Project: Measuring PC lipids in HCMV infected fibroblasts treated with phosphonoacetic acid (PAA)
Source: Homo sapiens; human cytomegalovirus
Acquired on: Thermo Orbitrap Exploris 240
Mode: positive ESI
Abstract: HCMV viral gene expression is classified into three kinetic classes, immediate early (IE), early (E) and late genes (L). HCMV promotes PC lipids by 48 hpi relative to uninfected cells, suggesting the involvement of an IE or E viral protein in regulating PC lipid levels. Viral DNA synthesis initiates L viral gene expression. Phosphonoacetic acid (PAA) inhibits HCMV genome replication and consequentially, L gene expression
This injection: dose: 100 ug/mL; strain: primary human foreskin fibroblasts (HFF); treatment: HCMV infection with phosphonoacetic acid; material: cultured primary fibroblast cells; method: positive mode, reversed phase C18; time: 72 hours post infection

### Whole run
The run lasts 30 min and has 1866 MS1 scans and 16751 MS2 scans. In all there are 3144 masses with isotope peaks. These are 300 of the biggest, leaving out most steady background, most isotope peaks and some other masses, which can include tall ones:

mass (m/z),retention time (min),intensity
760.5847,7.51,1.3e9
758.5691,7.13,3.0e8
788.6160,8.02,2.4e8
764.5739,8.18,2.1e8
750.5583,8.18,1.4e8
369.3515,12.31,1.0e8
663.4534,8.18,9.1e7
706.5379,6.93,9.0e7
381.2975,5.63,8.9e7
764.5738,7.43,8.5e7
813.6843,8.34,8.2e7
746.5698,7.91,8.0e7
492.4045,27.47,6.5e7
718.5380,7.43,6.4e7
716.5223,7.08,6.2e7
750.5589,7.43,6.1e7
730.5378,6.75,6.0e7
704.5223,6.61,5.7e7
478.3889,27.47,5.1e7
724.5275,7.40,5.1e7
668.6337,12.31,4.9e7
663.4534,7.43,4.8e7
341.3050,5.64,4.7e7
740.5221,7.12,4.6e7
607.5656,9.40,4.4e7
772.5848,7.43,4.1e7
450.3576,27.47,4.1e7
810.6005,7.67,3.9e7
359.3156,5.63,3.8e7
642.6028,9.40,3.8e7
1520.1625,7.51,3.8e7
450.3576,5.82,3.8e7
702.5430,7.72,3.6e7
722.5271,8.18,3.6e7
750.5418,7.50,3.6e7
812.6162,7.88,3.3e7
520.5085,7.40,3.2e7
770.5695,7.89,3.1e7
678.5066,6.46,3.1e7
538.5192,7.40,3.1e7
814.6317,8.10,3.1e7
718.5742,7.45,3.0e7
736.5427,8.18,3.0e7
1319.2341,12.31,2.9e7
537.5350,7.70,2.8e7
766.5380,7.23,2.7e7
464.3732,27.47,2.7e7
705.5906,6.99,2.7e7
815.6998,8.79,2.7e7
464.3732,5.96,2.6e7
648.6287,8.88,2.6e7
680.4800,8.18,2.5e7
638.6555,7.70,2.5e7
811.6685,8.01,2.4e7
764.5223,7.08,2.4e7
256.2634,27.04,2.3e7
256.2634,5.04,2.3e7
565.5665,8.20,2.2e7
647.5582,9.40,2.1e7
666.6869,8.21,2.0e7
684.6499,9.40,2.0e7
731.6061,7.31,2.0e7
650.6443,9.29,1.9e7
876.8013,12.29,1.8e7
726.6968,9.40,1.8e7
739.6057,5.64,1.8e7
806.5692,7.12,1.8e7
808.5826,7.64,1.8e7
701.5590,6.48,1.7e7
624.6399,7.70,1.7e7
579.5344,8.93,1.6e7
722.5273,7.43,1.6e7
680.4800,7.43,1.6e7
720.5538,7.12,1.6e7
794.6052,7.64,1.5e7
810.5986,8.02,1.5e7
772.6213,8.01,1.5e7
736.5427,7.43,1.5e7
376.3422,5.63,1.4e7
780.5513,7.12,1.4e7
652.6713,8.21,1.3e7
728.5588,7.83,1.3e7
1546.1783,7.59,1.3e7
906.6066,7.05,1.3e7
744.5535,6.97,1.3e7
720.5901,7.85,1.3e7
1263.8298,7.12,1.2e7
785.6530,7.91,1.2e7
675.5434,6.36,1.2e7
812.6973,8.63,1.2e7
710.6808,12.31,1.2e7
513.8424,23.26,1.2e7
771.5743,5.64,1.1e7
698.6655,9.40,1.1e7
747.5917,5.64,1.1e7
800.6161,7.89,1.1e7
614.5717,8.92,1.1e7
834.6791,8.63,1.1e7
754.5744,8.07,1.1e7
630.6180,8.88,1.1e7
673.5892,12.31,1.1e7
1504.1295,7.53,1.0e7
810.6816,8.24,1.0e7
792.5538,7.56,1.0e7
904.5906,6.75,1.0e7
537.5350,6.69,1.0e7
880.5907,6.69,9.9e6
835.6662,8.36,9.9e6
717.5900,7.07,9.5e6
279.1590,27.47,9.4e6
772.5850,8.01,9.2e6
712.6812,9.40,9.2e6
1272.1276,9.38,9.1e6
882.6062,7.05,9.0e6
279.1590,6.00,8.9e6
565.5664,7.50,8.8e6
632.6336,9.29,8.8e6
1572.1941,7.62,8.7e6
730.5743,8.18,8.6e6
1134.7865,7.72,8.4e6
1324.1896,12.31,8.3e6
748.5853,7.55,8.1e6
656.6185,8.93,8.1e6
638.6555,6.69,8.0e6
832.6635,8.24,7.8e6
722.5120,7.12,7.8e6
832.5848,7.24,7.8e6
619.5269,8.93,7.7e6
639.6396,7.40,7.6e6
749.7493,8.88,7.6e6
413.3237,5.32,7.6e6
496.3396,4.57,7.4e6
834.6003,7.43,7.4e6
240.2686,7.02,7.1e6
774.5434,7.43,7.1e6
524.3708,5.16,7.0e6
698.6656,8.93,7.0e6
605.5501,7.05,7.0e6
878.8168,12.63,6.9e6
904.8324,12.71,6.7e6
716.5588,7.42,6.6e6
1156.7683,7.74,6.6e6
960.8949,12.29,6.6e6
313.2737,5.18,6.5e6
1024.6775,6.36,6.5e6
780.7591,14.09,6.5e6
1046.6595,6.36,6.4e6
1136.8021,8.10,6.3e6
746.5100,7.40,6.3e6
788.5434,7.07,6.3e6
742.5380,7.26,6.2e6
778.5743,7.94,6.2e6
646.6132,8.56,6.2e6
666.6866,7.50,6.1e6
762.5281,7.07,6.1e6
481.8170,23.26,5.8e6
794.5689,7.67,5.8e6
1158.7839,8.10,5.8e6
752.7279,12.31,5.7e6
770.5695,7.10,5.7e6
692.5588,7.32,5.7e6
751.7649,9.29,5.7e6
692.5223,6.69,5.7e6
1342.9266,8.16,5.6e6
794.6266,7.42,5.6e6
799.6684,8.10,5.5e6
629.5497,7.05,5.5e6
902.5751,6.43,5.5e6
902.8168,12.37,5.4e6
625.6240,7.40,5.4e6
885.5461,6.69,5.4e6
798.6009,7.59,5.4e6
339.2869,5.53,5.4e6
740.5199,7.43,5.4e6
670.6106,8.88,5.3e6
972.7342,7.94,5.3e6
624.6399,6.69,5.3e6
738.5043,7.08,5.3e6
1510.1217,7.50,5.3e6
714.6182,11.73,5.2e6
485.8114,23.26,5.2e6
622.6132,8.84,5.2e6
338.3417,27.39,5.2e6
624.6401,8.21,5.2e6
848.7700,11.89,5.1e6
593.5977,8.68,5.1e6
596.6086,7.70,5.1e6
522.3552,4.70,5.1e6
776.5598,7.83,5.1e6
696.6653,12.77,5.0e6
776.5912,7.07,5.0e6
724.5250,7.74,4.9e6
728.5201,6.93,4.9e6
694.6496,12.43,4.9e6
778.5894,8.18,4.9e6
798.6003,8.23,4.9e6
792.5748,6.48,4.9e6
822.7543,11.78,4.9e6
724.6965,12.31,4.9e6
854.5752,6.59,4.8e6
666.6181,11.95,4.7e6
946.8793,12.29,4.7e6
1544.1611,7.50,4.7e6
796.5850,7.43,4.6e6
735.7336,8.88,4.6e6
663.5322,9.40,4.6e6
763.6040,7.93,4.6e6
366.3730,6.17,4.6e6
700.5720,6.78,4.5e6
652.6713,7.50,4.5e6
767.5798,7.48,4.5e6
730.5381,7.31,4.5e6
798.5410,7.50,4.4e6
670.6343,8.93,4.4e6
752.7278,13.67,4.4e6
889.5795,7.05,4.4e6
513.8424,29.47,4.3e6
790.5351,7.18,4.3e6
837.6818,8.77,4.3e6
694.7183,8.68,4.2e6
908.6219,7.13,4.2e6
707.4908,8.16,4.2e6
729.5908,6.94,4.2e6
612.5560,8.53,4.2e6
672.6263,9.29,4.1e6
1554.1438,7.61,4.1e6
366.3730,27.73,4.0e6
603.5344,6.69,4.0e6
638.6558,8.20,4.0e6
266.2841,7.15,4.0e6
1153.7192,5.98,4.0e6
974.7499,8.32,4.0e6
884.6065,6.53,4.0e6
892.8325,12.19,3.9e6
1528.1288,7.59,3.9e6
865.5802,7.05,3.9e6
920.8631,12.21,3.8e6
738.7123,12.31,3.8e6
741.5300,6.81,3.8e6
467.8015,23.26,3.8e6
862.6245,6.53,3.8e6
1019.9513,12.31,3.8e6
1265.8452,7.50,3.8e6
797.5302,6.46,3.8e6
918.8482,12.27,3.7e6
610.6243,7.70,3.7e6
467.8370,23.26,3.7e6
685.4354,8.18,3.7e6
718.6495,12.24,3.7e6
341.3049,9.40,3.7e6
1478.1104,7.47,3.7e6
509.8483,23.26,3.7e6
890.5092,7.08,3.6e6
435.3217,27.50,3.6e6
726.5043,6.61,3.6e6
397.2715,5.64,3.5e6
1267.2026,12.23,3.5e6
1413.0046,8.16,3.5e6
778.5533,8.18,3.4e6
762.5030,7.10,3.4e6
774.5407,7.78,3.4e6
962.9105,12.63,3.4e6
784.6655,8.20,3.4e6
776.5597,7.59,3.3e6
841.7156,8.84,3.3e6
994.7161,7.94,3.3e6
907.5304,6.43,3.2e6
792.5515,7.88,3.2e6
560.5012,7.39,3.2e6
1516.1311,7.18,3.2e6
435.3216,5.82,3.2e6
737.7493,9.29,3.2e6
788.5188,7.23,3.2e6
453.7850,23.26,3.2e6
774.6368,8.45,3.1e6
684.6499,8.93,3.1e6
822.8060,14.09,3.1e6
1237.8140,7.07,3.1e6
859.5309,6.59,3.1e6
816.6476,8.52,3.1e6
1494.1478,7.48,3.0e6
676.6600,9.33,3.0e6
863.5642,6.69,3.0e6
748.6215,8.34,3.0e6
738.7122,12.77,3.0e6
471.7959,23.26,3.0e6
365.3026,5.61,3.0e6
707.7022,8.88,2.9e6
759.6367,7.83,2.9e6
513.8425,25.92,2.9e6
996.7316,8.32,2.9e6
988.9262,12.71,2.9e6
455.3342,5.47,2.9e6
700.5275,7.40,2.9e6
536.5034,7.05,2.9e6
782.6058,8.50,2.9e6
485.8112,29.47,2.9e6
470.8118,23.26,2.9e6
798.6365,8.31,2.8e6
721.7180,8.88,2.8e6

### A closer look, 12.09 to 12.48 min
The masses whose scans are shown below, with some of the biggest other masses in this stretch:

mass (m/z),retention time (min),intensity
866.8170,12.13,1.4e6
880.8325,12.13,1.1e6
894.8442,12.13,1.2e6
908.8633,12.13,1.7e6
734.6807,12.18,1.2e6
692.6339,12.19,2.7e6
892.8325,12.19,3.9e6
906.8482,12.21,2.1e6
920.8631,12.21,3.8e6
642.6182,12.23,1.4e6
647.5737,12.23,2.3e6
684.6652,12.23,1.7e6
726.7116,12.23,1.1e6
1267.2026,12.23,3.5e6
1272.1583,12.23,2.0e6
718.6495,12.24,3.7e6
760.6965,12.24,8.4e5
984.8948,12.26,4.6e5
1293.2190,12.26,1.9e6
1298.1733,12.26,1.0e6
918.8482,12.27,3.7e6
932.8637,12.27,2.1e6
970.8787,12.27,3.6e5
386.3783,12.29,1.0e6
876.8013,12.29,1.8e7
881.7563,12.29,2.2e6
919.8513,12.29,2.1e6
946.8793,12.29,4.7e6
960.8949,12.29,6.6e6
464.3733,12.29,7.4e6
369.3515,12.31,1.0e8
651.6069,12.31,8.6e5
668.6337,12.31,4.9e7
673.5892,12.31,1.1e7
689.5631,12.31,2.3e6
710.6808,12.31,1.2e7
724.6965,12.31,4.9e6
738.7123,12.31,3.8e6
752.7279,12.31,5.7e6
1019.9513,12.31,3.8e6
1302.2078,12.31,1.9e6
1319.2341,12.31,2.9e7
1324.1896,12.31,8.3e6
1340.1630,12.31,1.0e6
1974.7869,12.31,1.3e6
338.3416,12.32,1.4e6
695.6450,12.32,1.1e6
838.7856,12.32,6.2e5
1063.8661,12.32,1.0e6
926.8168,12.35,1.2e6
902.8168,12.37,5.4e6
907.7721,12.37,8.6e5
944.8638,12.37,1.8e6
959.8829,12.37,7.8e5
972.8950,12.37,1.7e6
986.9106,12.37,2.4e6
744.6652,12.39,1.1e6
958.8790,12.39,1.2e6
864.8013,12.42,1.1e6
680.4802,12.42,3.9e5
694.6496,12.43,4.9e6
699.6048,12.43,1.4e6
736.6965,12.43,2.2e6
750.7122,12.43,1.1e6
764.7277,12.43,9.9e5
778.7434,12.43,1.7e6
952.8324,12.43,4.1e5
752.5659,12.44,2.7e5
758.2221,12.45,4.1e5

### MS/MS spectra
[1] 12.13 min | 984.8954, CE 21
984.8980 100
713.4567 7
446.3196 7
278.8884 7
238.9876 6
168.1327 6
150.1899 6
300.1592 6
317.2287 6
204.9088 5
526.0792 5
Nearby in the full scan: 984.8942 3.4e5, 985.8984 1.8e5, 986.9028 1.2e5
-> Best ion formula, uncertain: C63H118NO6+. A better scan would help confirm this.

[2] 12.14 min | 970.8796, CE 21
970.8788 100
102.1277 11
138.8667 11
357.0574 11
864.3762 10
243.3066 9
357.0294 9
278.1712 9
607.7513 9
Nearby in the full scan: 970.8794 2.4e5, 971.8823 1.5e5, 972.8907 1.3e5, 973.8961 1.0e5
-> Best ion formula, uncertain: C62H116NO6+.

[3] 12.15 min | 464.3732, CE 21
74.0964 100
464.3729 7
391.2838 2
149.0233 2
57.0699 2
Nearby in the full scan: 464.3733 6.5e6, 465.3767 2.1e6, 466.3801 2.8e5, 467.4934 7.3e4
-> Best ion formula, uncertain: C28H50NO4+. (p = 0.78).
Peak assignments: 74.0964 C4H12N+ | 464.3729 C28H50NO4+ precursor

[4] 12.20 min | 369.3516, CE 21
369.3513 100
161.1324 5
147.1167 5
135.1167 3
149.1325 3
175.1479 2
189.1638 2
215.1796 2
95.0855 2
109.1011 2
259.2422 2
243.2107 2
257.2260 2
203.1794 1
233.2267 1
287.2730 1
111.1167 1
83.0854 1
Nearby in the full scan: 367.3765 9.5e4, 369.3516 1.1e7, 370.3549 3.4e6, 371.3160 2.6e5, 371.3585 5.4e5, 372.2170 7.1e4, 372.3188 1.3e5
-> Composition C27H45+; not identified further. Possibly formed in the source. (p = 1.00).
Peak assignments: 83.0854 C6H11+ | 95.0855 C7H11+ | 109.1011 C8H13+ | 111.1167 C8H15+ | 135.1167 C10H15+ | 147.1167 C11H15+ | 149.1325 C11H17+ | 161.1324 C12H17+ | 175.1479 C13H19+ (C14H26 lost) | 189.1638 C14H21+ (C13H24 lost) | 203.1794 C15H23+ (C12H22 lost) | 215.1796 C16H23+ (C11H22 lost) | 233.2267 C17H29+ (C10H16 lost) | 243.2107 C18H27+ (C9H18 lost) | 257.2260 C19H29+ (C8H16 lost) | 259.2422 C19H31+ (C8H14 lost) | 287.2730 C21H35+ (C6H10 lost) | 369.3513 C27H45+ precursor

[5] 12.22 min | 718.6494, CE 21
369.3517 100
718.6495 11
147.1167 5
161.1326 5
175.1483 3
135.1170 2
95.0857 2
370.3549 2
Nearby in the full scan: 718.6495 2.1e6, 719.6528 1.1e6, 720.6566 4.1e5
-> Level 3: CE 22:4 | C49H80O2 | [M+NH4]+. Double-bond position and branching are not determined.
Peak assignments: 147.1167 C11H15+ | 161.1326 C12H17+ | 369.3517 C27H45+ | 718.6495 C49H84NO2+ precursor

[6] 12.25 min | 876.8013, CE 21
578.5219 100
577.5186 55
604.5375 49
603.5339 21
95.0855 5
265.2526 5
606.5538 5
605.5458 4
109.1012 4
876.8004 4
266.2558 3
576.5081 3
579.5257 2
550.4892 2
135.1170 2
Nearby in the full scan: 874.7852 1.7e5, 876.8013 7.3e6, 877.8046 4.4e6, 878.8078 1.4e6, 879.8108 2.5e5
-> Level 3: TG 52:2 | C55H102O6 | [M+NH4]+.
Peak assignments: 95.0855 C7H11+ | 265.2526 C18H33O+ | 577.5186 C37H69O4+ | 603.5339 C39H71O4+ | 876.8004 C55H106NO6+ precursor

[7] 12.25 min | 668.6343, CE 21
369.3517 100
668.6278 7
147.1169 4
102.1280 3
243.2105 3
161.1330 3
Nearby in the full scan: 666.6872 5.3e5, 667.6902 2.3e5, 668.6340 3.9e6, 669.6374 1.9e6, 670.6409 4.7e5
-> Lipid: CE 18:1 (C45H78O2, [M+NH4]+).
Peak assignments: 369.3517 C27H45+ | 668.6278 C45H82NO2+ precursor

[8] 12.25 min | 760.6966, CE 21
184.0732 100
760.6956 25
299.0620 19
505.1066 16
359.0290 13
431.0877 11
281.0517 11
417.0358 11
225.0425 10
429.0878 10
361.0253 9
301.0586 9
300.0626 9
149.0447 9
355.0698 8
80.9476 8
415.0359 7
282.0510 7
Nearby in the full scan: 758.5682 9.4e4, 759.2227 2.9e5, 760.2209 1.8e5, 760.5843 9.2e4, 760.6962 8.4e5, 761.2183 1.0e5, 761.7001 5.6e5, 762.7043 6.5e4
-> No annotation.

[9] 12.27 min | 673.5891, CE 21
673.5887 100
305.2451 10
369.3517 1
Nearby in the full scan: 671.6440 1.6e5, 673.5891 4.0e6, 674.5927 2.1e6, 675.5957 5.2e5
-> Appears at about the same time as scan 7, and together they fit one molecule, C45H78O2, as [M+NH4]+ there and [M+Na]+ here. A weak lead: CE 18:1, C45H78O2, [M+Na]+. (p = 0.54).
Peak assignments: 305.2451 C18H34NaO2+ | 369.3517 C27H45+ | 673.5887 C45H78NaO2+ precursor

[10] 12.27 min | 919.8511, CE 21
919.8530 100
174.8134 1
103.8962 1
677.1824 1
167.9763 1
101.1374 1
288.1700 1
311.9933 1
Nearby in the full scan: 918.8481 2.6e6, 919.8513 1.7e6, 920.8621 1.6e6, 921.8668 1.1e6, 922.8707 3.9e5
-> Best ion formula, uncertain: C58H112NO6+. The selected precursor is its M+1 isotope peak.

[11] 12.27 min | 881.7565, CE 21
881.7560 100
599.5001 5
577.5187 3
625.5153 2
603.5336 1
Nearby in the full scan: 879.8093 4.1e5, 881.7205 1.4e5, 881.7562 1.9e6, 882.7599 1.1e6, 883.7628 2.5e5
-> Appears at about the same time as scan 6, and the two masses fit one molecule, C55H102O6, as [M+NH4]+ there and [M+Na]+ here. The ion is then C55H102NaO6+.
Peak assignments: 577.5187 C37H69O4+ | 599.5001 C37H68NaO4+ | 625.5153 C39H70NaO4+ | 881.7560 C55H102NaO6+ precursor

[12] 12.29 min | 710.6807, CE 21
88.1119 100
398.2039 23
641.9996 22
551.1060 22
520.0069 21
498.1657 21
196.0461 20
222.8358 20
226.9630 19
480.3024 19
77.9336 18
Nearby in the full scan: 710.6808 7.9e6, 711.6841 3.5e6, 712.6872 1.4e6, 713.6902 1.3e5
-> Ranked ion formulas (unconfirmed): C48H88NO2+, score 0.14.

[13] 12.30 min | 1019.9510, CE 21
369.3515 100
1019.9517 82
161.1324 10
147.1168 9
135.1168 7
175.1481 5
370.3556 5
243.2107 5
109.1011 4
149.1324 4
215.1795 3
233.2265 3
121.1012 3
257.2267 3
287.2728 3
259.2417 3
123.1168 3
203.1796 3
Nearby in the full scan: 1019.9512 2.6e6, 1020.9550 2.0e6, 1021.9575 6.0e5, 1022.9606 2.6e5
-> Unknown.

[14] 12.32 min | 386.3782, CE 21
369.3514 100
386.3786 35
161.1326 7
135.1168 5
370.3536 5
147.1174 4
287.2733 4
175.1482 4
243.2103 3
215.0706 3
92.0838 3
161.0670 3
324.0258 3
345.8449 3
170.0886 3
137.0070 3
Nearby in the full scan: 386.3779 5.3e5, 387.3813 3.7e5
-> Losses from the precursor: NH3 to 369.3514.

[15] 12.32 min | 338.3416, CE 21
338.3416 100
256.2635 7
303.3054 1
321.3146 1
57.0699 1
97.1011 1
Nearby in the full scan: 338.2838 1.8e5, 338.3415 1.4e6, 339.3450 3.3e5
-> Ion C22H44NO+, likely [M+H]+ of C22H43NO; structure open. (p = 0.75).
Peak assignments: 57.0699 C4H9+ | 97.1011 C7H13+ | 256.2635 C16H34NO+ (C6H10 lost) | 303.3054 C22H39+ (H2O + NH3 lost) | 321.3146 C22H41O+ (NH3 lost) | 338.3416 C22H44NO+ precursor

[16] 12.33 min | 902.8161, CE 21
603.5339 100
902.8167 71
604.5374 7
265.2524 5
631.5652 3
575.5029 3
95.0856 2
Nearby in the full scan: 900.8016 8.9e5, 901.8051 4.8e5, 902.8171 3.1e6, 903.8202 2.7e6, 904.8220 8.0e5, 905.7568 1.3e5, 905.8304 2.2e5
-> [M+NH4]+ of TG 54:3, C57H104O6 (rule-based lipid annotation).
Peak assignments: 265.2524 C18H33O+ | 603.5339 C39H71O4+ | 902.8167 C57H108NO6+ precursor

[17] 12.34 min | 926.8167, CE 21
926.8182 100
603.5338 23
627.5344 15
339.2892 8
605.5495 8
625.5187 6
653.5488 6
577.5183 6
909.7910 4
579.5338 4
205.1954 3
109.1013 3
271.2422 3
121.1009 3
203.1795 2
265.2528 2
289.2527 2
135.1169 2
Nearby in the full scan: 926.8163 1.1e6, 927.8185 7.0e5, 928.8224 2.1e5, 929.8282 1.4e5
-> triacylglycerol; TG 56:5; C59H104O6; [M+NH4]+.
Peak assignments: 109.1013 C8H13+ | 121.1009 C9H13+ | 135.1169 C10H15+ | 203.1795 C15H23+ | 205.1954 C15H25+ | 265.2528 C18H33O+ | 271.2422 C20H31+ | 289.2527 C20H33O+ | 339.2892 C21H39O3+ | 577.5183 C37H69O4+ | 579.5338 C37H71O4+ | 603.5338 C39H71O4+ | 605.5495 C39H73O4+ | 625.5187 C41H69O4+ | 627.5344 C41H71O4+ | 653.5488 C43H73O4+ | 909.7910 C59H105O6+ (NH3 lost) | 926.8182 C59H108NO6+ precursor

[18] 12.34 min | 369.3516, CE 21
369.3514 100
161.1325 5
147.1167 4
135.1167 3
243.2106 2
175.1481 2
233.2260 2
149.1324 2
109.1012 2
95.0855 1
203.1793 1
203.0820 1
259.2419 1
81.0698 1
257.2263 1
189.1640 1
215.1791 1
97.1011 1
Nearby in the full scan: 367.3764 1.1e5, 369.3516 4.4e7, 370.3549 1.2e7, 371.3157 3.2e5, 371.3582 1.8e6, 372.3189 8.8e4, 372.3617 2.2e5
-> Composition C27H45+; not identified further. Possibly formed in the source. (p = 1.00).
Peak assignments: 81.0698 C6H9+ | 95.0855 C7H11+ | 97.1011 C7H13+ | 109.1012 C8H13+ | 135.1167 C10H15+ | 147.1167 C11H15+ | 149.1324 C11H17+ | 161.1325 C12H17+ | 175.1481 C13H19+ (C14H26 lost) | 189.1640 C14H21+ (C13H24 lost) | 203.1793 C15H23+ (C12H22 lost) | 215.1791 C16H23+ (C11H22 lost) | 233.2260 C17H29+ (C10H16 lost) | 243.2106 C18H27+ (C9H18 lost) | 257.2263 C19H29+ (C8H16 lost) | 259.2419 C19H31+ (C8H14 lost) | 369.3514 C27H45+ precursor

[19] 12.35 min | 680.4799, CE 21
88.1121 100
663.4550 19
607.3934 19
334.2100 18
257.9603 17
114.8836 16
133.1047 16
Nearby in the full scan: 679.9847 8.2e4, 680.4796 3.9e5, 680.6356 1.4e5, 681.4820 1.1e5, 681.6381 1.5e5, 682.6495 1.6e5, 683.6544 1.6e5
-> Composition C42H67NO4P+; not identified further. Another ion of the same compound would help confirm this. (p = 0.93).
Peak assignments: 663.4550 C42H64O4P+ (NH3 lost)

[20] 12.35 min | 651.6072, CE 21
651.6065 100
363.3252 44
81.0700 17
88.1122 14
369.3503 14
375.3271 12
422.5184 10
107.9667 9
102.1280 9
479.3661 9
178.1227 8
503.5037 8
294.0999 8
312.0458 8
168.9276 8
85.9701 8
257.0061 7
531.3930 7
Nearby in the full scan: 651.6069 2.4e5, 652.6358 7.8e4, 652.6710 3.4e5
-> Best ion formula, uncertain: C45H79O2+.

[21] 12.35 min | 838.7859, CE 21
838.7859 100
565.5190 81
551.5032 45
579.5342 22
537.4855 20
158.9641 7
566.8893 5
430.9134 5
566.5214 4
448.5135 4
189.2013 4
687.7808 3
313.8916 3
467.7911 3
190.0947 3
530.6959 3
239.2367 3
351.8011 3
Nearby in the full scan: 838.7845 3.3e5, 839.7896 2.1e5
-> Level 3: TG 49:0 | C52H100O6 | [M+NH4]+. Sum composition; the individual chains are not resolved.
Peak assignments: 551.5032 C35H67O4+ | 565.5190 C36H69O4+ | 579.5342 C37H71O4+ | 838.7859 C52H104NO6+ precursor

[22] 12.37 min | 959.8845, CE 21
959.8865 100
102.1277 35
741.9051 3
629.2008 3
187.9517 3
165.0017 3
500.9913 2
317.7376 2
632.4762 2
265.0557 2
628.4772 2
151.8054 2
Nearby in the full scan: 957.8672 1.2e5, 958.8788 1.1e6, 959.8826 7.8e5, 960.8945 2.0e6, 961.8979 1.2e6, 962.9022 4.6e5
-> Best ion formula, uncertain: C61H116NO6+. The selected precursor is its M+1 isotope peak. (p = 0.69)

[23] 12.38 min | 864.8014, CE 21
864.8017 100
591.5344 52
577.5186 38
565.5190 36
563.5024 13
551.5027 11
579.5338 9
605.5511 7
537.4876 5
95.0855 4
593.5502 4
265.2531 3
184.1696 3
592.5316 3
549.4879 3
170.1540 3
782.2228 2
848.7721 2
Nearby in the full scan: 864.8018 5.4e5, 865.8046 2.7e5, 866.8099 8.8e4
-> Level 3: TG 51:1 | C54H102O6 | [M+NH4]+. Only the total of carbons and double bonds is known.
Peak assignments: 95.0855 C7H11+ | 170.1540 C10H20NO+ | 184.1696 C11H22NO+ | 265.2531 C18H33O+ | 537.4876 C34H65O4+ | 549.4879 C35H65O4+ | 551.5027 C35H67O4+ | 563.5024 C36H67O4+ | 565.5190 C36H69O4+ | 577.5186 C37H69O4+ | 579.5338 C37H71O4+ | 591.5344 C38H71O4+ | 593.5502 C38H73O4+ | 605.5511 C39H73O4+ | 848.7721 C53H102NO6+ (CH4 lost) | 864.8017 C54H106NO6+ precursor

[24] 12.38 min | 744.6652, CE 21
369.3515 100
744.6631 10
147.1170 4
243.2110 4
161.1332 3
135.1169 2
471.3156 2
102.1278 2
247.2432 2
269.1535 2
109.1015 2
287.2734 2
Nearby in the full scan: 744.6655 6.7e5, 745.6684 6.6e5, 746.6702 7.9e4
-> cholesteryl ester; CE 24:5; C51H82O2; [M+NH4]+.
Peak assignments: 147.1170 C11H15+ | 369.3515 C27H45+ | 744.6631 C51H86NO2+ precursor

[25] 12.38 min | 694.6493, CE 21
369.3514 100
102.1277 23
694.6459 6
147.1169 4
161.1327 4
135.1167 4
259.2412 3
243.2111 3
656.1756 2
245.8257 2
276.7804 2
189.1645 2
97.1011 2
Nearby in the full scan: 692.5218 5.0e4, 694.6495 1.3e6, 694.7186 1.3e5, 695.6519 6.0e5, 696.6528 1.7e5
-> Composition C47H84NO2+; not identified further. (p = 1.00).
Peak assignments: 147.1169 C11H15+ | 369.3514 C27H45+ | 694.6459 C47H84NO2+ precursor

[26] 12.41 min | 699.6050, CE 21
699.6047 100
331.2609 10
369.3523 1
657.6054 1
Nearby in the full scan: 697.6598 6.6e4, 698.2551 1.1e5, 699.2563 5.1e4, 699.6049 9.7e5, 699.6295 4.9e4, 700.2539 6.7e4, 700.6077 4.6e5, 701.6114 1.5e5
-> Probably CE 20:2, C47H80O2, as [M+Na]+. Another ion of the same compound would help confirm this. (p = 0.82).
Peak assignments: 331.2609 C20H36NaO2+ | 369.3523 C27H45+ | 699.6047 C47H80NaO2+ precursor

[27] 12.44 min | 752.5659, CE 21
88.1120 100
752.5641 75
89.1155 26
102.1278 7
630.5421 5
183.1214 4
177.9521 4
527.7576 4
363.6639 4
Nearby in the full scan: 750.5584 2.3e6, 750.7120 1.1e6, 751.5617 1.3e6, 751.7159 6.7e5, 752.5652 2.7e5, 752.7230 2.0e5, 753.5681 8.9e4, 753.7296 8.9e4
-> Ranked ion formulas (unconfirmed): C43H78NO9+, score 0.19.

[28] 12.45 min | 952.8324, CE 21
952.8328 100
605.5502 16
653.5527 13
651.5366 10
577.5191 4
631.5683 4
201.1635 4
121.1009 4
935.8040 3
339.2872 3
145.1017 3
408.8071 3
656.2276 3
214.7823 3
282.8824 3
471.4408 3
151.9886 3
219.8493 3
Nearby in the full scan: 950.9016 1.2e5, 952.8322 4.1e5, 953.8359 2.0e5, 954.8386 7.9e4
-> Composition C61H110NO6+; not identified further.

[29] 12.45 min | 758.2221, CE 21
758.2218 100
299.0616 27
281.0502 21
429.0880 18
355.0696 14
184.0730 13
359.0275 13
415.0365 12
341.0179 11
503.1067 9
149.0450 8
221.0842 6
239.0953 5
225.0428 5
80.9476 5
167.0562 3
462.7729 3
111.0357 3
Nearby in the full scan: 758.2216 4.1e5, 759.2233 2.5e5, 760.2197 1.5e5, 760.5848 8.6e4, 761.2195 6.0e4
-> Unknown.

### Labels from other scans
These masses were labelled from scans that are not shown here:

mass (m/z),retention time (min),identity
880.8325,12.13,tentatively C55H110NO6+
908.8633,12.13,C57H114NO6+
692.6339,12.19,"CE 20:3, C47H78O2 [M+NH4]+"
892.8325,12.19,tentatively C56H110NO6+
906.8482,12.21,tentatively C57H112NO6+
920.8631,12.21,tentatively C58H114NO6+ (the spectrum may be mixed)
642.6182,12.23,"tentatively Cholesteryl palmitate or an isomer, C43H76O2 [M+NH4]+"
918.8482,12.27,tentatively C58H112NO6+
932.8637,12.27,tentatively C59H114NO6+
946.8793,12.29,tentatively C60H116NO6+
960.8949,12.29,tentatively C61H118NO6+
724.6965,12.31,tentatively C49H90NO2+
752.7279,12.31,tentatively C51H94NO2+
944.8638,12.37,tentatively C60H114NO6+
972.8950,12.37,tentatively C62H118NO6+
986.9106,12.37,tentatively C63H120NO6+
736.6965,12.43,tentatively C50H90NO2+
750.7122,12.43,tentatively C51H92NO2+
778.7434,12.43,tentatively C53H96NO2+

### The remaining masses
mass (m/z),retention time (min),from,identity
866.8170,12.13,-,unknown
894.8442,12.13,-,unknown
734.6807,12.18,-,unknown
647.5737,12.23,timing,probably [M+Na]+ of the molecule that gives 642.6182 (tentatively Cholesteryl palmitate or an isomer)
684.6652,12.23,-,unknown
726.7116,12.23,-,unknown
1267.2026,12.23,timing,probably [2M+NH4]+ of the molecule that gives 642.6182 (tentatively Cholesteryl palmitate or an isomer)
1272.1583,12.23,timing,probably [2M+Na]+ of the molecule that gives 642.6182 (tentatively Cholesteryl palmitate or an isomer)
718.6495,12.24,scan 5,"CE 22:4, C49H80O2 [M+NH4]+"
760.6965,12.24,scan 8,unknown
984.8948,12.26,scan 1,tentatively C63H118NO6+
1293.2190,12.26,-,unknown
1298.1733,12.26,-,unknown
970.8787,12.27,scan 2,tentatively C62H116NO6+
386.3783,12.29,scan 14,unknown
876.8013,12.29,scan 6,"TG 52:2, C55H102O6 [M+NH4]+"
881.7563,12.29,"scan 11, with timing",probably [M+Na]+ of the molecule that gives 876.8013 (TG 52:2)
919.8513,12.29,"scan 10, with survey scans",probably an isotope peak of 918.8482
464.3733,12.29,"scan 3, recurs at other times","tentatively C28H50NO4+ (perhaps background, or a peak's tail)"
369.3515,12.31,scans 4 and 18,C27H45+
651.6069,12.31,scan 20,tentatively C45H79O2+
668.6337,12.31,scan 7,"CE 18:1, C45H78O2 [M+NH4]+"
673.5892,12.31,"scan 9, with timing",probably [M+Na]+ of the molecule that gives 668.6337 (CE 18:1)
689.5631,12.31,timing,probably [M+K]+ of the molecule that gives 668.6337 (CE 18:1)
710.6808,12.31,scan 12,unknown
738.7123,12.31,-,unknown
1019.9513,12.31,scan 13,unknown
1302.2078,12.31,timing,probably [2M+H]+ of the molecule that gives 668.6337 (CE 18:1)
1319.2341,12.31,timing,probably [2M+NH4]+ of the molecule that gives 668.6337 (CE 18:1)
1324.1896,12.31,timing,probably [2M+Na]+ of the molecule that gives 668.6337 (CE 18:1)
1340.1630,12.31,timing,probably [2M+K]+ of the molecule that gives 668.6337 (CE 18:1)
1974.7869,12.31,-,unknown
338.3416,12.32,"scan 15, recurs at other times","probably C22H43NO [M+H]+ (perhaps background, or a peak's tail)"
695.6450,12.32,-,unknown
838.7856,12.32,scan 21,"TG 49:0, C52H100O6 [M+NH4]+"
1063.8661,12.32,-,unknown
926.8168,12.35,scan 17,"TG 56:5, C59H104O6 [M+NH4]+"
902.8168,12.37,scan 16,"TG 54:3, C57H104O6 [M+NH4]+"
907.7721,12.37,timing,probably [M+Na]+ of the molecule that gives 902.8168 (TG 54:3)
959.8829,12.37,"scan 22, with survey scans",probably an isotope peak of 958.8790
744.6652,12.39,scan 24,"CE 24:5, C51H82O2 [M+NH4]+"
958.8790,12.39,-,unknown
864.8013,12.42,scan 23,"TG 51:1, C54H102O6 [M+NH4]+"
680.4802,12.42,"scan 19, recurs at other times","probably C42H67NO4P+ (perhaps background, or a peak's tail)"
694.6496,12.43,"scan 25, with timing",probably [M+NH4]+ of the molecule that gives 699.6048 (likely CE 20:2)
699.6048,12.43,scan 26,"likely CE 20:2, C47H80O2 [M+Na]+"
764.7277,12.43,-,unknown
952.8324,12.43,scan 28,probably C61H110NO6+
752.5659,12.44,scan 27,unknown
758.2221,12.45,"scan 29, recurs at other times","unknown (perhaps background, or a peak's tail)"

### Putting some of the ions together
- At 12.23 min, 4 masses probably come from one molecule, tentatively Cholesteryl palmitate or an isomer (C43H76O2): 642.6182 [M+NH4]+, 647.5737 [M+Na]+, 1272.1583 [2M+Na]+ and 1267.2026 [2M+NH4]+.
- At 12.29 min, 2 masses probably come from one molecule, TG 52:2 (C55H102O6): 876.8013 [M+NH4]+ and 881.7563 [M+Na]+.
- At 12.31 min, 7 masses probably come from one molecule, CE 18:1 (C45H78O2): 668.6337 [M+NH4]+, 673.5892 [M+Na]+, 689.5631 [M+K]+, 1302.2078 [2M+H]+, 1324.1896 [2M+Na]+, 1319.2341 [2M+NH4]+ and 1340.1630 [2M+K]+.
- At 12.37 min, 2 masses probably come from one molecule, TG 54:3 (C57H104O6): 902.8168 [M+NH4]+ and 907.7721 [M+Na]+.
- At 12.43 min, 2 masses probably come from one molecule, likely CE 20:2 (C47H80O2): 699.6048 [M+Na]+ and 694.6496 [M+NH4]+.